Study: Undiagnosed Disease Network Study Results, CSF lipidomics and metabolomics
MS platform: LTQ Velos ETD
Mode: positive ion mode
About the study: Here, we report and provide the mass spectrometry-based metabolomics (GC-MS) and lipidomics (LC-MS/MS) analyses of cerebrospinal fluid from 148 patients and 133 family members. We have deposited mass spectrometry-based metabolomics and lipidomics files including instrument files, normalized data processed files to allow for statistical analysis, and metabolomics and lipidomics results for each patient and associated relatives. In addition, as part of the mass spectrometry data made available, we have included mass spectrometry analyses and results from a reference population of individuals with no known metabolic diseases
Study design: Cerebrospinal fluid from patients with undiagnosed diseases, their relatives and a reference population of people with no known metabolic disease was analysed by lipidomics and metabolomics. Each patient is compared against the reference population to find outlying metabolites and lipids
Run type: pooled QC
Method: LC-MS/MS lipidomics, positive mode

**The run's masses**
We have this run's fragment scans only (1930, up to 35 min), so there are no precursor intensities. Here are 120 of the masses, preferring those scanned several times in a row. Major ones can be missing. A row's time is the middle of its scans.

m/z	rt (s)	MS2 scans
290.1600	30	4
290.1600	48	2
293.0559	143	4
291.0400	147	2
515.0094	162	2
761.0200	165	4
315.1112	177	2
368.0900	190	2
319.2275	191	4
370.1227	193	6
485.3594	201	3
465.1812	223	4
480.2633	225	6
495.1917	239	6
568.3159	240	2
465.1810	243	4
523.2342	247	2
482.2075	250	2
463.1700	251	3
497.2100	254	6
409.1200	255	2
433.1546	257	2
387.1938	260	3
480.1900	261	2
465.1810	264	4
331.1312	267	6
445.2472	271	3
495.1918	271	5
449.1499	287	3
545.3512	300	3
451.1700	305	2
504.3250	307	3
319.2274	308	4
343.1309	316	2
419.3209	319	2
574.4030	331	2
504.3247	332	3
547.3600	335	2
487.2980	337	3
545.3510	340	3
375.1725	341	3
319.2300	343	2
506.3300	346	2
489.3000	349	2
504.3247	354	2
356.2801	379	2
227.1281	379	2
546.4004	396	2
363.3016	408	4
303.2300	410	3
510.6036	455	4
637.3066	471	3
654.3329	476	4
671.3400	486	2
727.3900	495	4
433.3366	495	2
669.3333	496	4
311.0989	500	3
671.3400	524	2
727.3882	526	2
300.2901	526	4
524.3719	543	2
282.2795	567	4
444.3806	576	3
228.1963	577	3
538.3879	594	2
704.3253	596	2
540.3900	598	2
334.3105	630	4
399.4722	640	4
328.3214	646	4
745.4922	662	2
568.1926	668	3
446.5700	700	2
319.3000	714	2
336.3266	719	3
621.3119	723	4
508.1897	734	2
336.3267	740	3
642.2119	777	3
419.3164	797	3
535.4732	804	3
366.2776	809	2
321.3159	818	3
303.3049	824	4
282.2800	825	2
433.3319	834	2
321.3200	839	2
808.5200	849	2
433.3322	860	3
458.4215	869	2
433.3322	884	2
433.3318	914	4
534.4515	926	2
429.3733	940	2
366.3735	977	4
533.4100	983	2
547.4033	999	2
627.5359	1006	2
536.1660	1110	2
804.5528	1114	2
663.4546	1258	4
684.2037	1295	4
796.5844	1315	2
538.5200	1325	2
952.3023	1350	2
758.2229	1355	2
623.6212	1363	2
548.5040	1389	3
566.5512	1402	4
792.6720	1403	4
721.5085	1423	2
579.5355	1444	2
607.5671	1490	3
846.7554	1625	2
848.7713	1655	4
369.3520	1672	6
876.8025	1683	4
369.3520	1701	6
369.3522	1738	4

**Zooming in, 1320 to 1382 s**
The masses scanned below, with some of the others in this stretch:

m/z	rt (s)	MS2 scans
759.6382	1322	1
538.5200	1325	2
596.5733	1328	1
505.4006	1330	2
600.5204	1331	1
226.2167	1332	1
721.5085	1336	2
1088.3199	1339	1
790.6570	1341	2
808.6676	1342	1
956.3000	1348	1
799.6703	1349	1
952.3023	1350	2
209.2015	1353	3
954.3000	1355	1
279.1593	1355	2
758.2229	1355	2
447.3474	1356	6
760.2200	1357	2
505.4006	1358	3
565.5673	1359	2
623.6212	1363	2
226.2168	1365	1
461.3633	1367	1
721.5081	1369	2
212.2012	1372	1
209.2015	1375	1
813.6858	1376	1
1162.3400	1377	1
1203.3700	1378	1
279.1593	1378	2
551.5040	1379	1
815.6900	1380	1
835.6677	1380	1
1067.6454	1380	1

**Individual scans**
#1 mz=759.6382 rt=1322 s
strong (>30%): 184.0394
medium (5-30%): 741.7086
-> Best ion formula, uncertain: C43H88N2O6P+. A better scan would help confirm this.

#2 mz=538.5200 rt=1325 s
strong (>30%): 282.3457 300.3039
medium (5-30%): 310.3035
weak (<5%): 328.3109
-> Best ion formula, uncertain: C34H68NO3+. Much of the strong signal is not assigned to this ion.

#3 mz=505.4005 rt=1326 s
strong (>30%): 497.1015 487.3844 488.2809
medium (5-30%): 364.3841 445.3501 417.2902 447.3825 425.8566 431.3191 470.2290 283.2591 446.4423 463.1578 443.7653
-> Best ion formula, uncertain: C30H53N2O4+. A better scan would help confirm this.

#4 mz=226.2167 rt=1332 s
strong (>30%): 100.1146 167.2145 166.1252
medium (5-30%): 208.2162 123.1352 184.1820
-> Best ion formula, uncertain: C14H28NO+. A better scan would help confirm this.

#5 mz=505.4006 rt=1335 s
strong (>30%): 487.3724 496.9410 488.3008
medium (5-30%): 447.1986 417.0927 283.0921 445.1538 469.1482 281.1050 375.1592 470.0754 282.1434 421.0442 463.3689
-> Best ion formula, uncertain: C30H53N2O4+. A better scan would help confirm this.

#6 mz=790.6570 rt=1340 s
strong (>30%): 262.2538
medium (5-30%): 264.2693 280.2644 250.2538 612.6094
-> Tentatively the lipid HexCer 42:3;O2 (C48H89NO8, [M+H-H2O]+). (p = 0.57).
Assigned peaks:
- 612.6094: C42H78NO+
- 280.2644: C18H34NO+
- 264.2693: C18H34N+
- 262.2538: C18H32N+
- 250.2538: C17H32N+

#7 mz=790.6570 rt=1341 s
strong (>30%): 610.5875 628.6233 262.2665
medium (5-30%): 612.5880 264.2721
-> Best ion formula, uncertain: C48H88NO7+. A better scan would help confirm this.

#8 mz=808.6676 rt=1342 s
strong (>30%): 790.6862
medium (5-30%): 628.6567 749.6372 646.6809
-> The ion is C48H90NO8+. A better scan would help confirm this. Much of the strong signal is not assigned to this ion.

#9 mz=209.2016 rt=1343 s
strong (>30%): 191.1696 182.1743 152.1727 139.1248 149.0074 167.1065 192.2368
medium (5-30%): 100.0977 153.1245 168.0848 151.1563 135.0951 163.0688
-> The ion is C13H25N2+. A better scan would help confirm this.

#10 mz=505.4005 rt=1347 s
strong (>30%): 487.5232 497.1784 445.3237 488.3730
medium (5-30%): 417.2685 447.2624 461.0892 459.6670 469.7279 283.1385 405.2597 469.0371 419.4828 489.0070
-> Best ion formula, uncertain: C30H53N2O4+. A better scan would help confirm this.

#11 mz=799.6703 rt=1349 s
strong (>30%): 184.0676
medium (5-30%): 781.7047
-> Best ion formula, uncertain: C46H92N2O6P+. A better scan would help confirm this.

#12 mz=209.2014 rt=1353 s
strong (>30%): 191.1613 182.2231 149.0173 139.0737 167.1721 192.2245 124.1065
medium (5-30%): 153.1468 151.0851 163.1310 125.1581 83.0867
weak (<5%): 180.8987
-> The ion is C13H25N2+. A better scan would help confirm this.

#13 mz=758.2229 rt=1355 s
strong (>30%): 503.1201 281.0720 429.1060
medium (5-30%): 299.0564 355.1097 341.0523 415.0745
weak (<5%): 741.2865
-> Reads as siloxane background ion. A better scan would help confirm this. (p = 0.93)

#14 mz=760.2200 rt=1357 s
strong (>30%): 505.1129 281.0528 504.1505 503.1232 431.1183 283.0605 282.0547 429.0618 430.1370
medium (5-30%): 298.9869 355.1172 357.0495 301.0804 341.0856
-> Reads as siloxane background ion. A better scan would help confirm this. (p = 0.93)

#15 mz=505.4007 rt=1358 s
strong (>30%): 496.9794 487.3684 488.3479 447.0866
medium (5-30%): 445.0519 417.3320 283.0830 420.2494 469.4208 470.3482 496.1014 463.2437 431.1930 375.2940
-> Best ion formula, uncertain: C30H53N2O4+. A better scan would help confirm this.

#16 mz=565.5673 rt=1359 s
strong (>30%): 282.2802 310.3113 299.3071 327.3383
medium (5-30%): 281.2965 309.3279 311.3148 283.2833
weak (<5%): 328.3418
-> Likely N-[2-(hexadecanoylamino)ethyl]octadecanamide, CCCCCCCCCCCCCCCCCC(=O)NCCNC(=O)CCCCCCCCCCCCCCC or a close isomer (C36H72N2O2, [M+H]+). (p = 0.73). Class: Fatty Acyls.
Assigned peaks:
- 327.3383: C20H43N2O+
- 310.3113: C20H40NO+
- 309.3279: C20H41N2+
- 299.3071: C18H39N2O+
- 282.2802: C18H36NO+
- 281.2965: C18H37N2+

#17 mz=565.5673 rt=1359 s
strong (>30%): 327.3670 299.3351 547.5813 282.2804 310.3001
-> The ion is C36H73N2O2+. A better scan would help confirm this. Much of the strong signal is not assigned to this ion.

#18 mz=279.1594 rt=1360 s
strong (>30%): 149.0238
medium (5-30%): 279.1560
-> C16H23O4+; most likely C16H22O4 as [M+H]+. No structure assigned. (p = 0.82). Class: Benzene and substituted derivatives.
Assigned peaks:
- 149.0238: C8H5O3+

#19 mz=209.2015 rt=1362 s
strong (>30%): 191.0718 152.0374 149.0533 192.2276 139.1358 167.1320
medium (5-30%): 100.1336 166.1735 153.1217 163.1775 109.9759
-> The ion is C13H25N2+. A better scan would help confirm this.

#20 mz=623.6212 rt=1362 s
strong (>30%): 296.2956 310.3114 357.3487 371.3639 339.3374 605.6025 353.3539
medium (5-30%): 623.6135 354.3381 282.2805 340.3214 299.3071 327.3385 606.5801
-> Reads as inorganic or metal-containing ion. A better scan would help confirm this. (p = 0.78)

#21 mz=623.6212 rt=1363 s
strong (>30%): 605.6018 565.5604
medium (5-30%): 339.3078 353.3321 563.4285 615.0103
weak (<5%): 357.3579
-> Reads as inorganic or metal-containing ion. (p = 0.80)

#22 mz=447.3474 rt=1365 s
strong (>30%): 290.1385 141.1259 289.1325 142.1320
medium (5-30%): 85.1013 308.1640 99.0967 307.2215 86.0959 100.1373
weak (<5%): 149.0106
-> Best ion formula, uncertain: C28H47O4+. Much of the strong signal is not assigned to this ion.

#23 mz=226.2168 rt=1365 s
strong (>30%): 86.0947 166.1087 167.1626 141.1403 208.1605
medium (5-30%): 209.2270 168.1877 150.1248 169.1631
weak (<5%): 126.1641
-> Best ion formula, uncertain: C14H28NO+. A better scan would help confirm this.

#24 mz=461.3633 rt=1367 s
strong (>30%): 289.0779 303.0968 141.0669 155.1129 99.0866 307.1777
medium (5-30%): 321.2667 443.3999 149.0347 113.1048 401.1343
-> The ion is C29H49O4+. A better scan would help confirm this. Much of the strong signal is not assigned to this ion.

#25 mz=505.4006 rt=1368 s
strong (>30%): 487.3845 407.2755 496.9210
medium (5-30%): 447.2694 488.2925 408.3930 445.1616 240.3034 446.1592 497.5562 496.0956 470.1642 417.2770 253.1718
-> Best ion formula, uncertain: C30H53N2O4+. A better scan would help confirm this.

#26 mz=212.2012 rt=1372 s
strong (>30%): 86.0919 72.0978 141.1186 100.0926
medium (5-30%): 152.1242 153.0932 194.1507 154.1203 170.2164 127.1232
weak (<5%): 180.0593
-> Best ion formula, uncertain: C13H26NO+. Much of the strong signal is not assigned to this ion.

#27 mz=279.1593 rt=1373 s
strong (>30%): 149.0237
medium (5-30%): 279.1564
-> C16H23O4+; most likely C16H22O4 as [M+H]+. No structure assigned. (p = 0.82). Class: Benzene and substituted derivatives.
Assigned peaks:
- 149.0237: C8H5O3+

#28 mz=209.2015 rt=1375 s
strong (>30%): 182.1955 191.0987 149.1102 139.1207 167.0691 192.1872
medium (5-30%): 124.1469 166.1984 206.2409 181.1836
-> The ion is C13H25N2+. A better scan would help confirm this.

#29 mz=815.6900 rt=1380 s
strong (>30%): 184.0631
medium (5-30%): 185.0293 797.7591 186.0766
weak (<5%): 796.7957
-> Best ion formula, uncertain: C47H94N2O6P+. The selected precursor is its M+2 isotope peak. (p = 0.56)

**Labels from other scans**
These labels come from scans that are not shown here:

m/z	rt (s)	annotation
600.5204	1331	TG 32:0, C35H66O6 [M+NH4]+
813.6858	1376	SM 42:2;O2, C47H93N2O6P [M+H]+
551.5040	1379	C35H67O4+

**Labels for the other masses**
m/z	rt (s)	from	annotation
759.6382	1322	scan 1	tentatively C43H88N2O6P+
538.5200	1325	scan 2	tentatively C34H68NO3+ (the spectrum may be mixed)
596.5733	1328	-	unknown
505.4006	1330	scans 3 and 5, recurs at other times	tentatively C30H53N2O4+ (perhaps background, or a peak's tail)
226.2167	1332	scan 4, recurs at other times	tentatively C14H28NO+ (perhaps background, or a peak's tail)
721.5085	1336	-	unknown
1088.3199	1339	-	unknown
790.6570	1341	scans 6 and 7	tentatively HexCer 42:3;O2, C48H89NO8 [M+H-H2O]+
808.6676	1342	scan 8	probably C48H90NO8+ (the spectrum may be mixed)
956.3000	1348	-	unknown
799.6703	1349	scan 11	tentatively C46H92N2O6P+
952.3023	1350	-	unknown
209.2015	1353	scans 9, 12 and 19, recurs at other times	probably C13H25N2+ (perhaps background, or a peak's tail)
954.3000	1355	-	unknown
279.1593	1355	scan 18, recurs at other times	probably C16H22O4 [M+H]+ (perhaps background, or a peak's tail)
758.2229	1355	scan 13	probably a siloxane background ion
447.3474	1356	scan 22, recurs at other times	tentatively C28H47O4+ (the spectrum may be mixed) (perhaps background, or a peak's tail)
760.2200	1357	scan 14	probably a siloxane background ion
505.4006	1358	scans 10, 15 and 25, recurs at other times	tentatively C30H53N2O4+ (perhaps background, or a peak's tail)
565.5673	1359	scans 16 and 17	likely N-[2-(hexadecanoylamino)ethyl]octadecanamide or an isomer, C36H72N2O2 [M+H]+, usually a lab contaminant
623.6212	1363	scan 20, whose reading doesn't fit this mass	unknown
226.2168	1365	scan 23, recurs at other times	tentatively C14H28NO+ (perhaps background, or a peak's tail)
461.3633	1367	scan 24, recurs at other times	probably C29H49O4+ (the spectrum may be mixed) (perhaps background, or a peak's tail)
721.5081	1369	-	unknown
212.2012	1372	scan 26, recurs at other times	tentatively C13H26NO+ (the spectrum may be mixed) (perhaps background, or a peak's tail)
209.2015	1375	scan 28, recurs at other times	probably C13H25N2+ (perhaps background, or a peak's tail)
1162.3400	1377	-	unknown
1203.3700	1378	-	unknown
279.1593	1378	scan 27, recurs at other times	probably C16H22O4 [M+H]+ (perhaps background, or a peak's tail)
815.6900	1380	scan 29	perhaps an isotope peak of C47H94N2O6P+
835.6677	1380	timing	probably [M+Na]+ of the molecule that gives 813.6858 (SM 42:2;O2)
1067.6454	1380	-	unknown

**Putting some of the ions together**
- At 1376 s, 2 masses probably come from one molecule, SM 42:2;O2 (C47H93N2O6P): 813.6858 [M+H]+ and 835.6677 [M+Na]+.